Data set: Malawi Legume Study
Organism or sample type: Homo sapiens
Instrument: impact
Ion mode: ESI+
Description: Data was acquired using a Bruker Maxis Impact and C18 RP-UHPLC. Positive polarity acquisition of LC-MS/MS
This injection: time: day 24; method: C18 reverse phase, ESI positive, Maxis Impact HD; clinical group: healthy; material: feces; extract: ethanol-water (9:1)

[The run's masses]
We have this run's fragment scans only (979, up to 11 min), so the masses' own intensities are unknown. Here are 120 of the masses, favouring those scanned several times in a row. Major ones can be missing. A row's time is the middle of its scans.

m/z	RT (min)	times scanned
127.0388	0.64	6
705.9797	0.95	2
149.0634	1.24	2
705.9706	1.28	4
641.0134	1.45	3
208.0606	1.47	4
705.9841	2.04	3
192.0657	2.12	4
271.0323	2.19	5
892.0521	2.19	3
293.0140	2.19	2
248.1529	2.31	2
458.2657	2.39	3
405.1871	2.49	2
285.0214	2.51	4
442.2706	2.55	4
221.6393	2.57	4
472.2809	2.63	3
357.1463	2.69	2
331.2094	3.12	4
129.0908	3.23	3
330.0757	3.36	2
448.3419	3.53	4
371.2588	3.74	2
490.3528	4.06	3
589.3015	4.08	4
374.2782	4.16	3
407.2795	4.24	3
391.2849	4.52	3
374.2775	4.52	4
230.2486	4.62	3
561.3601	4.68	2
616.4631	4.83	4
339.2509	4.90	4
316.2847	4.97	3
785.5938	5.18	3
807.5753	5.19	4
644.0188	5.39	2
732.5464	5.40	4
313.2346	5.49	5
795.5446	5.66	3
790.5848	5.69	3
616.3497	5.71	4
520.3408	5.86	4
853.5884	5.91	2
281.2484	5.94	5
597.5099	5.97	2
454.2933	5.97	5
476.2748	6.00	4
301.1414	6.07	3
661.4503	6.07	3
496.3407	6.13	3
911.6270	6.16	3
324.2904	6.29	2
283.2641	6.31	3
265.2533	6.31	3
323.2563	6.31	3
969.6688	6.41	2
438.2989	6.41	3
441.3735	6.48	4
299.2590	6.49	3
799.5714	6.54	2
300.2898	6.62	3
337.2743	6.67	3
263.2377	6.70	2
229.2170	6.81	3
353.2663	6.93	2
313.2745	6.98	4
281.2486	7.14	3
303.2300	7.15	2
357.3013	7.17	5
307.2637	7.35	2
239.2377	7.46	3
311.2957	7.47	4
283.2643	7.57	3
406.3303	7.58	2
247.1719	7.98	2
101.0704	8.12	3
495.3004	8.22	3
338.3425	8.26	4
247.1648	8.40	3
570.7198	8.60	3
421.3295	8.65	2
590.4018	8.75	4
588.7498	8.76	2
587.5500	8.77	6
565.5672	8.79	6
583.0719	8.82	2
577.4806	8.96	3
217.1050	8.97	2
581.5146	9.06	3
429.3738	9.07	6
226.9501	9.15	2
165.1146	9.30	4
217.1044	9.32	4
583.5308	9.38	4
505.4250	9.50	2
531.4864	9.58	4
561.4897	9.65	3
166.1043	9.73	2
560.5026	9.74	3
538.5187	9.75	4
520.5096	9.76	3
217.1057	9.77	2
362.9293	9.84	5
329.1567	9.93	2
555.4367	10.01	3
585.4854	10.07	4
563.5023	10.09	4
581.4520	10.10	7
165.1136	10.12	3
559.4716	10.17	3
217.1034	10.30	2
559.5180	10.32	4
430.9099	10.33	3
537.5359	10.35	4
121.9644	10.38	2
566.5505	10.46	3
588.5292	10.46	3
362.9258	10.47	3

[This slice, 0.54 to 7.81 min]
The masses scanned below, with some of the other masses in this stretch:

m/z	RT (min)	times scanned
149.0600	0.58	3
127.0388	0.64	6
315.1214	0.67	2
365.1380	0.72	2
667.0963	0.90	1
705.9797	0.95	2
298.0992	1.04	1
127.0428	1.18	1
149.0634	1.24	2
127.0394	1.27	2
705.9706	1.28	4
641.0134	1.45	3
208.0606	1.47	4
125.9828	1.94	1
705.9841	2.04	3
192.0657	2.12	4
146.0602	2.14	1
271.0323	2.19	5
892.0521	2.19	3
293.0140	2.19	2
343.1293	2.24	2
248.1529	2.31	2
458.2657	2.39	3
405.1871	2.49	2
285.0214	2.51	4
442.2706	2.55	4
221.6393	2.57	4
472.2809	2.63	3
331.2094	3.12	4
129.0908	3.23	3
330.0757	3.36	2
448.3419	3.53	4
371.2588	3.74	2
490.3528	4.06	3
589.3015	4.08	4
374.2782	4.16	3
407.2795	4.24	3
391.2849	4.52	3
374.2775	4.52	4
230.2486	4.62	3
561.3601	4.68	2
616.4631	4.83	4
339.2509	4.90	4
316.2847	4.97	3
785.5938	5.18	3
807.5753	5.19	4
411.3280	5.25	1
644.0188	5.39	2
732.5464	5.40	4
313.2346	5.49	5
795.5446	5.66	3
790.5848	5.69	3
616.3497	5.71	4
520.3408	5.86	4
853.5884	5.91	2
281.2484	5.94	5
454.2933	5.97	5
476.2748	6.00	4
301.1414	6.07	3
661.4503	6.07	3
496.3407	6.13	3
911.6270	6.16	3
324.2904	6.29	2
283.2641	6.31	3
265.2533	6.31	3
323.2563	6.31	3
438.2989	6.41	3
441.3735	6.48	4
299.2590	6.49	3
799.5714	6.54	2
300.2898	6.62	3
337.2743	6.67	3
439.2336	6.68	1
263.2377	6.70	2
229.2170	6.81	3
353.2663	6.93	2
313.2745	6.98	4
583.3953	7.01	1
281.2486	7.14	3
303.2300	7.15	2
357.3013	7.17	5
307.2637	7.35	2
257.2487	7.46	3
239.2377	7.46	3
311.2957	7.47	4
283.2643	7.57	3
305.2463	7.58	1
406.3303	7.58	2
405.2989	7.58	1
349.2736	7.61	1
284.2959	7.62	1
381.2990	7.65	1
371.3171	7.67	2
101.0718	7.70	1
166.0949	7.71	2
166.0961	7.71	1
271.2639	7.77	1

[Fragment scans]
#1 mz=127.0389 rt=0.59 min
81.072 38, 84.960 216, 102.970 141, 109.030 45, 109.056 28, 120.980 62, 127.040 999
Reads as inorganic or metal-containing ion. Estimated probability 0.80.

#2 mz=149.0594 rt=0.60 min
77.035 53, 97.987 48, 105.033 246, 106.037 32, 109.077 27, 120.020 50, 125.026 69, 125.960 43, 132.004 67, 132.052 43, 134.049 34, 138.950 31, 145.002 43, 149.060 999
Likely formula C9H8O2 ([M+H]+, ion C9H9O2+).

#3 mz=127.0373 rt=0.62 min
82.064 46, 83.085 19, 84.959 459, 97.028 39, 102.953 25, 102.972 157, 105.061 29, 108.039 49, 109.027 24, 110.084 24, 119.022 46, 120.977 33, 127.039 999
Reads as inorganic or metal-containing ion. Estimated probability 0.80.

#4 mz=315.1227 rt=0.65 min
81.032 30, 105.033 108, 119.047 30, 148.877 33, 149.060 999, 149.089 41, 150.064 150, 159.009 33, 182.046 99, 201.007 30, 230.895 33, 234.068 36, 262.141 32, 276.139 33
Likely formula C18H18O5 ([M+H]+, ion C18H19O5+). A better scan would help confirm this. Estimated probability 0.90.
Peak formulas, by exact mass:
- 105.033 = C7H5O+
- 149.060 = C9H9O2+
Structure candidates for C18H18O5 [M+H]+, most likely first:
- 0.40 Diethylene glycol dibenzoate, O=C(OCCOCCOC(=O)c1ccccc1)c1ccccc1
- 0.60 none of these

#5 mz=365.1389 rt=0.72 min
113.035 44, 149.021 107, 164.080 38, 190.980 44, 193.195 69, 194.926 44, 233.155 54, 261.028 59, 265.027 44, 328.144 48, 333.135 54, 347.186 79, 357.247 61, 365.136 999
Composition C20H22NaO5+; not identified further. This ion alone may not settle the call.

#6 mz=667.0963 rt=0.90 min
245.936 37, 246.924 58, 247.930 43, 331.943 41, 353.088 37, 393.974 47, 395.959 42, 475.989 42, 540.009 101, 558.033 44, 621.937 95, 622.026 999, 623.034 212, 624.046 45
Best ion formula, uncertain: C25H20Cl2F7N8O2+. A better scan would help confirm this.

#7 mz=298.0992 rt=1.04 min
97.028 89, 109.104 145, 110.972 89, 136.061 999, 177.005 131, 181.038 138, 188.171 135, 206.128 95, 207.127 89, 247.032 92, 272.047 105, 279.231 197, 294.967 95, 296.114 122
Tentatively 5'-methylthioadenosine, CSCC1OC(n2cnc3c(N)ncnc32)C(O)C1O (C11H15N5O3S, [M+H]+). A better scan would help confirm this. Estimated probability 0.51.
Peak formulas, by exact mass:
- 97.028 = C5H5O2+
- 136.061 = C5H6N5+
- 206.128 = C11H16N3O+ (loss of N2O2S)
Structure candidates for C11H15N5O3S [M+H]+, most likely first:
- 0.51 5'-methylthioadenosine, CSCC1OC(n2cnc3c(N)ncnc32)C(O)C1O
- 0.05 CSC1C(O)C(CO)OC1n1cnc2c(N)ncnc21
- 0.05 CC1(n2cnc3c(N)ncnc32)OC(CO)C(O)C1S
- 0.39 none of these

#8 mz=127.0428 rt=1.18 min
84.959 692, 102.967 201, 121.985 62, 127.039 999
Reads as inorganic or metal-containing ion. A better scan would help confirm this. Estimated probability 0.53.

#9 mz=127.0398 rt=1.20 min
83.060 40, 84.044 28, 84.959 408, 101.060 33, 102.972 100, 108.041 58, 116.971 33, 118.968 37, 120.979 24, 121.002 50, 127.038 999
Reads as inorganic or metal-containing ion. Estimated probability 0.80.

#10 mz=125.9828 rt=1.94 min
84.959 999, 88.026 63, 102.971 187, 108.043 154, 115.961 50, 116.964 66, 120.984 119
Reads as calcium adduct ion (CaC3H4NO2+). Estimated probability 0.89.

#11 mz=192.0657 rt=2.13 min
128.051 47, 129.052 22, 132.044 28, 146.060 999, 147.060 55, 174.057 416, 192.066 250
Tentatively (2-oxo-2,3-dihydro-1H-indol-3-yl)acetic acid, O=C(O)CC1C(O)=Nc2ccccc21 (C10H9NO3, [M+H]+). A better scan would help confirm this. Estimated probability 0.57.
Peak formulas, by exact mass:
- 146.060 = C9H8NO+ (loss of CH2O2)
- 192.066 = C10H10NO3+ (precursor)
Structure candidates for C10H9NO3 [M+H]+, most likely first:
- 0.57 (2-oxo-2,3-dihydro-1H-indol-3-yl)acetic acid, O=C(O)CC1C(O)=Nc2ccccc21
- 0.04 5-hydroxyindole-3-acetic acid, O=C(O)Cc1c[nH]c2ccc(O)cc12
- 0.39 none of these

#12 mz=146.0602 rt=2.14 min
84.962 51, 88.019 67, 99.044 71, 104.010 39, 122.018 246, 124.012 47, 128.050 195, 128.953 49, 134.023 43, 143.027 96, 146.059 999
Composition C9H8NO+; not identified further. May be an in-source fragment.

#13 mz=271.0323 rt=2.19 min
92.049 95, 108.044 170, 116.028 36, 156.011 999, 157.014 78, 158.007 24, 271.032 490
Putatively sulfamethizole (C9H10N4O2S2, [M+H]+): Cc1nnc(NS(=O)(=O)c2ccc(N)cc2)s1. Class: Benzenoids / Benzene and substituted derivatives.
Peak formulas, by exact mass:
- 92.049 = C6H6N+ (*c1ccc(N)cc1)
- 108.044 = C6H6NO+
- 116.028 = C3H6N3S+
- 156.011 = C6H6NO2S+ (*S(=O)(=O)c1ccc(N)cc1)
- 271.032 = C9H11N4O2S2+ (precursor)

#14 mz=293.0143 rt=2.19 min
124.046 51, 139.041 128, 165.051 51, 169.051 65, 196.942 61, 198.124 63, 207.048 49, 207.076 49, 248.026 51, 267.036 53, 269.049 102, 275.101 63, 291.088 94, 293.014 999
Elutes with scan 13, and together they fit one molecule, C9H10N4O2S2, as [M+H]+ there and [M+Na]+ here. So this ion is probably C9H10N4NaO2S2+.

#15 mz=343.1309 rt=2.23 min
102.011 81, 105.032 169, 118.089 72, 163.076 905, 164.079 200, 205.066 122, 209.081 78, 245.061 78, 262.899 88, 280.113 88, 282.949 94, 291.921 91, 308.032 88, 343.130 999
Likely formula C18H18N2O5 ([M+H]+, ion C18H19N2O5+). A better scan would help confirm this. Estimated probability 0.71.
Peak formulas, by exact mass:
- 105.032 = C7H5O+
- 163.076 = C10H11O2+
- 205.066 = C15H9O+
- 209.081 = C11H13O4+
- 245.061 = C17H9O2+
- 343.130 = C18H19N2O5+ (precursor)

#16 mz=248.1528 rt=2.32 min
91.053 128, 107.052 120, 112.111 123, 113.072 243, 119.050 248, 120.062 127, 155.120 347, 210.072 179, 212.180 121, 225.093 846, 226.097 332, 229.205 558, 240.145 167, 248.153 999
Low-mass fragments fit 112.111 C7H14N+. No formula scored well. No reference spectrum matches.

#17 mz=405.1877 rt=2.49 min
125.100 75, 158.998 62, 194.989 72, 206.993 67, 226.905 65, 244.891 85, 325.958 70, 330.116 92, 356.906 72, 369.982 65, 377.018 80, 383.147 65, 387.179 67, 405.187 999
Best ion formula, uncertain: C20H30NaO7+. This ion alone may not settle the call.

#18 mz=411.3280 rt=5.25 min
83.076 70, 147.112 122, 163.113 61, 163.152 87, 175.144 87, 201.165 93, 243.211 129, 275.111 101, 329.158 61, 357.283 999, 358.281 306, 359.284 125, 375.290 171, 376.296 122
Low-mass fragments fit 147.112 C6H15N2O2+. No formula scored well. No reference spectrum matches.

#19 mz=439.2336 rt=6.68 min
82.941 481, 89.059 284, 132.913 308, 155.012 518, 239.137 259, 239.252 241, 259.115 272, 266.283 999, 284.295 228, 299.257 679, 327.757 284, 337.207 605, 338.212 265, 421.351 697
Low-mass fragments fit 89.059 C4H9O2+. No formula scored well. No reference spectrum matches.

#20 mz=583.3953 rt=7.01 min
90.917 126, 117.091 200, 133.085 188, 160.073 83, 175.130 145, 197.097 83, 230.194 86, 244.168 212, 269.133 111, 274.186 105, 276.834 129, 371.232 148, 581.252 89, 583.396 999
No formula scored well. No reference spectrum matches.

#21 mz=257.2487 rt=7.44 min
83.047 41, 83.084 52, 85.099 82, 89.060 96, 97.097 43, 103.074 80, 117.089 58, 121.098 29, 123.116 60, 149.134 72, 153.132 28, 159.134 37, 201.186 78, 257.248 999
Composition C16H33O2+; not identified further.

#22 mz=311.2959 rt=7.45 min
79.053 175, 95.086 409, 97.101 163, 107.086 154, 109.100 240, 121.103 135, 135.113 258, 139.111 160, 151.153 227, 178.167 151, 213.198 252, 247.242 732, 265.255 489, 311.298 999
Mass differences fit C2H6O to 265.255. Tentative formulas, best first: C20H39O2+ 0.63. If right, neutral C20H38O2, [M+H]+. Assuming C20H39O2+: assigned product ions: 265.255 C18H33O+, 247.242 C18H31+, 139.111 C9H15O+, 107.086 C8H11+, 97.101 C7H13+, 95.086 C7H11+, 79.053 C6H7+. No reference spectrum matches.

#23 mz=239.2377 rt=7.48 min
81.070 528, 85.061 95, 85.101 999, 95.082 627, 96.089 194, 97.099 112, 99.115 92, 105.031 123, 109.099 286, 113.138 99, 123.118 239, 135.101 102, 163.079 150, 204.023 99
Likely formula C16H32O2 ([M+H-H2O]+, ion C16H31O+). Estimated probability 0.85. Class: Fatty Acyls. A better scan would help confirm this.
Peak formulas, by exact mass:
- 81.070 = C6H9+
- 85.101 = C6H13+
- 123.118 = C9H15+
Structure candidates for C16H32O2 [M+H-H2O]+, most likely first:
- 0.42 Palmitic acid, CCCCCCCCCCCCCCCC(=O)O
- 0.03 2,3-dimethyltetradecanoic acid, CCCCCCCCCCCC(C)C(C)C(=O)O
- 0.55 none of these

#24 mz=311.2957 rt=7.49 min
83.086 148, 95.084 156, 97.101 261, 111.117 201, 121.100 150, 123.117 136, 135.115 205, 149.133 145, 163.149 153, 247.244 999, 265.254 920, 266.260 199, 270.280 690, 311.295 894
Composition C20H39O2+; not identified further. Estimated probability 1.00. Class: Fatty Acyls.
Peak formulas, by exact mass:
- 83.086 = C6H11+
- 97.101 = C7H13+
- 111.117 = C8H15+
- 123.117 = C9H15+
- 149.133 = C11H17+
- 163.149 = C12H19+
- 265.254 = C18H33O+ (loss of C2H6O)
- 311.295 = C20H39O2+ (precursor)

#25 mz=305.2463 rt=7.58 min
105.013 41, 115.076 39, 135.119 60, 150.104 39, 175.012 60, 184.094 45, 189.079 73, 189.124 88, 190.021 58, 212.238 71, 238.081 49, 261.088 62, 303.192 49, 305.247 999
Best ion formula, uncertain: C20H33O2+. A better scan would help confirm this.

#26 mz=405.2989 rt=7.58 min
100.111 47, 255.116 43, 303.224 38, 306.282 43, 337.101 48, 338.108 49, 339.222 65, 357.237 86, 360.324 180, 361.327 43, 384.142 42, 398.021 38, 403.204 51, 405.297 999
Low-mass fragments fit 100.111 C6H14N+. No formula scored well. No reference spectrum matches.

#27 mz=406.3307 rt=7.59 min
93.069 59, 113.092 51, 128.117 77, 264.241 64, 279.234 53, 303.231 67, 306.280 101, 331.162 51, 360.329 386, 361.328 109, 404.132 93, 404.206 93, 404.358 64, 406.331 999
Composition C25H44NO3+; not identified further. A better scan would help confirm this.

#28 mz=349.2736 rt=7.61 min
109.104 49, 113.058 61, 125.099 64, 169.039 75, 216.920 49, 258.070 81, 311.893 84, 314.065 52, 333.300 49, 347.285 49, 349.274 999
Best ion formula, uncertain: C22H37O3+. A better scan would help confirm this.

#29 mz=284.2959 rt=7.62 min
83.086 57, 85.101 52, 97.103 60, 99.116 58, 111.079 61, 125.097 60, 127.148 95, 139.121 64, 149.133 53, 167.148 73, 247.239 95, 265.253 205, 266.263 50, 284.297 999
Best ion formula, uncertain: C18H38NO+.

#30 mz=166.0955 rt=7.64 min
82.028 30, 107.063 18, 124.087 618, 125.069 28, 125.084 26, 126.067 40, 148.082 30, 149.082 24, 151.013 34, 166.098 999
Likely formula C8H11N3O ([M+H]+, ion C8H12N3O+). Estimated probability 0.87.
Peak formulas, by exact mass:
- 82.028 = C4H4NO+ (loss of C4H8N2)
- 124.087 = C6H10N3+ (loss of C2H2O)
- 126.067 = C5H8N3O+ (loss of C3H4)
- 166.098 = C8H12N3O+ (precursor)
Structure candidates for C8H11N3O [M+H]+, most likely first:
- 0.08 CC(=O)Nc1ccc(C)c(N)n1 (in silico)
- 0.04 CC(=O)Nc1cc(C)cc(N)n1 (in silico)
- 0.03 CC(=O)Nc1nc(N)ccc1C (in silico)
- 0.85 none of these

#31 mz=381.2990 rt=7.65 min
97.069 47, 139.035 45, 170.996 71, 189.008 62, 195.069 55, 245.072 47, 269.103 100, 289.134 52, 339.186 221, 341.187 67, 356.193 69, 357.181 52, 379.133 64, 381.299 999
Best ion formula, uncertain: C23H41O4+. A better scan would help confirm this.

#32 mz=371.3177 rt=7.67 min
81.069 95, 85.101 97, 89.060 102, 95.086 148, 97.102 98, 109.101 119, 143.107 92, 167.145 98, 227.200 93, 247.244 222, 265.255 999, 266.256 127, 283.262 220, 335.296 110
Composition C22H43O4+; not identified further. A better scan would help confirm this.

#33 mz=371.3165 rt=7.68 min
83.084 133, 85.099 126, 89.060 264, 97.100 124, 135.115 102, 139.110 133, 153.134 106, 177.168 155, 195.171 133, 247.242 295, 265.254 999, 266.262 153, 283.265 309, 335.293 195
Composition C22H43O4+; not identified further. A better scan would help confirm this. Estimated probability 0.92.
Peak formulas, by exact mass:
- 97.100 = C7H13+
- 265.254 = C18H33O+
- 283.265 = C18H35O2+ (loss of C4H8O2)
- 335.293 = C22H39O2+ (loss of 2 H2O)

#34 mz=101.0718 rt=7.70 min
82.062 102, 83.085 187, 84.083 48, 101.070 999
Best ion formula, uncertain: C4H9N2O+. A better scan would help confirm this.

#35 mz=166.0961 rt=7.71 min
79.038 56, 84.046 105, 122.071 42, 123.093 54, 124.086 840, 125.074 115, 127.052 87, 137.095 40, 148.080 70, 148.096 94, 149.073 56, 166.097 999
Mass differences fit C2H2O to 124.086. Low-mass fragments fit 84.046 C4H6NO+. No formula scored well. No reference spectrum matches.

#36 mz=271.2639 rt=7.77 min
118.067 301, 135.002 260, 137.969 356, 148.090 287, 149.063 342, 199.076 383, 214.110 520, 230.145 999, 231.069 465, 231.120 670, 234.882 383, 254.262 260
Best ion formula, uncertain: C17H35O2+. A better scan would help confirm this.

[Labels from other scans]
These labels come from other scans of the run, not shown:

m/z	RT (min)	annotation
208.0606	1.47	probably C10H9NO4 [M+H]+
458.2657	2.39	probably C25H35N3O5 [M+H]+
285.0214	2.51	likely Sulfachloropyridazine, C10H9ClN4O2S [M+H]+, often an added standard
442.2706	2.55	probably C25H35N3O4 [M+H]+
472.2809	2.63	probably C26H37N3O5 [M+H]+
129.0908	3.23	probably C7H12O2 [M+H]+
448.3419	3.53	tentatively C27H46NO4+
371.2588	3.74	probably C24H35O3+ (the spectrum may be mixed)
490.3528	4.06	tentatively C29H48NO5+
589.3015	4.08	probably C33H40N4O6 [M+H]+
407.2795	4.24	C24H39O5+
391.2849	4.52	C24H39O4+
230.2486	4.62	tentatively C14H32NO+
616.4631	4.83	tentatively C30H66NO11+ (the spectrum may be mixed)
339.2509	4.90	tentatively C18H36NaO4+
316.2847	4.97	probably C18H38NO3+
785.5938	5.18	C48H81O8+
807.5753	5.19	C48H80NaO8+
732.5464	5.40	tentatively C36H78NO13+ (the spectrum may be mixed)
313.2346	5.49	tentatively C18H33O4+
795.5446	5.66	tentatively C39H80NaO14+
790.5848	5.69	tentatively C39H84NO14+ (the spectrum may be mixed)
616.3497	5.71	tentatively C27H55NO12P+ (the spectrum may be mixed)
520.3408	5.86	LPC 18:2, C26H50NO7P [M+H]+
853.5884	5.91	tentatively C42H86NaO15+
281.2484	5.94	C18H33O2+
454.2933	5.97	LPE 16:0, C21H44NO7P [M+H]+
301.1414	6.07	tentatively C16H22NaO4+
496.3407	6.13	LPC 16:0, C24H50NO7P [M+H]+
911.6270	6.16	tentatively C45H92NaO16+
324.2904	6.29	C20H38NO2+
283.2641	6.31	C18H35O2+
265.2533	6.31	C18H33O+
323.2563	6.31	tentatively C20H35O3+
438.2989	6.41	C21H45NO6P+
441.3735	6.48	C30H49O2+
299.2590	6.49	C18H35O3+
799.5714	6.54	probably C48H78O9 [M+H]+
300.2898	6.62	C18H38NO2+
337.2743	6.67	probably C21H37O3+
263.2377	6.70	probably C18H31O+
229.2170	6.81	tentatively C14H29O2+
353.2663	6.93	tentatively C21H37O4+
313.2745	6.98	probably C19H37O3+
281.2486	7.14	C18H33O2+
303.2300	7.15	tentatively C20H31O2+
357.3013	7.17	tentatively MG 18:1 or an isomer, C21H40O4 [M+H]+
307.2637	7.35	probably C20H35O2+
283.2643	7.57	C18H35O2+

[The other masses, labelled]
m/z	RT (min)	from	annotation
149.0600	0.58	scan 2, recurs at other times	probably C9H8O2 [M+H]+ (perhaps background, or a peak's tail)
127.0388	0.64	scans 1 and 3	probably an inorganic or metal-containing ion
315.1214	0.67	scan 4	probably C18H18O5 [M+H]+
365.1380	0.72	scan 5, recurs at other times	probably C20H22NaO5+ (perhaps background, or a peak's tail)
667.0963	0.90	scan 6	tentatively C25H20Cl2F7N8O2+
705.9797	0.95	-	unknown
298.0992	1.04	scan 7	tentatively 5'-methylthioadenosine, C11H15N5O3S [M+H]+
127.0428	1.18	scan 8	probably an inorganic or metal-containing ion
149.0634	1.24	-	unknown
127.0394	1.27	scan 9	probably an inorganic or metal-containing ion
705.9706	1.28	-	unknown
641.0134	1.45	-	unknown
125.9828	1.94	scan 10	probably a calcium adduct ion
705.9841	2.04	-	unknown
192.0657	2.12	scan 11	tentatively (2-oxo-2,3-dihydro-1H-indol-3-yl)acetic acid, C10H9NO3 [M+H]+
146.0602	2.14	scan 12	probably C9H8NO+
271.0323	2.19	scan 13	putatively sulfamethizole, C9H10N4O2S2 [M+H]+, often an added standard
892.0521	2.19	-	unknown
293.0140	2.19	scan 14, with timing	probably [M+Na]+ of the molecule that gives 271.0323 (putatively sulfamethizole), often an added standard
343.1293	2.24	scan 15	probably C18H18N2O5 [M+H]+
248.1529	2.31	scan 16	unknown
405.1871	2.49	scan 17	tentatively C20H30NaO7+
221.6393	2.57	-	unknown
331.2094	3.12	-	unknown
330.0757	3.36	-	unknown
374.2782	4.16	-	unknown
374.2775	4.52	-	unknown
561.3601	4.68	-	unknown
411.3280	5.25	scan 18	unknown
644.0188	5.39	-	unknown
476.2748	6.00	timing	probably [M+Na]+ of the molecule that gives 454.2933 (LPE 16:0)
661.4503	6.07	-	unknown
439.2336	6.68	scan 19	unknown
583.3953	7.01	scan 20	unknown
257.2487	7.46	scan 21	probably C16H33O2+
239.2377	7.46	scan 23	probably C16H32O2 [M+H-H2O]+
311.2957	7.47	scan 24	C20H39O2+
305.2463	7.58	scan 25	tentatively C20H33O2+
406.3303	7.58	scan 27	probably C25H44NO3+
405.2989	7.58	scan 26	unknown
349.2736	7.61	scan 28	tentatively C22H37O3+
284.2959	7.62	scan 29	tentatively C18H38NO+
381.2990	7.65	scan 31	tentatively C23H41O4+
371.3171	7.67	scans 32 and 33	probably C22H43O4+
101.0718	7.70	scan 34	tentatively C4H9N2O+
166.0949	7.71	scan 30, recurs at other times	probably C8H11N3O [M+H]+ (perhaps background, or a peak's tail)
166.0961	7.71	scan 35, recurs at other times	unknown (perhaps background, or a peak's tail)
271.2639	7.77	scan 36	tentatively C17H35O2+

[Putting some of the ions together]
- At 2.19 min, 2 masses probably come from one molecule, putatively sulfamethizole (C9H10N4O2S2), often an added standard: 271.0323 [M+H]+ and 293.0140 [M+Na]+.
- At 5.97 min, 2 masses probably come from one molecule, LPE 16:0 (C21H44NO7P): 454.2933 [M+H]+ and 476.2748 [M+Na]+.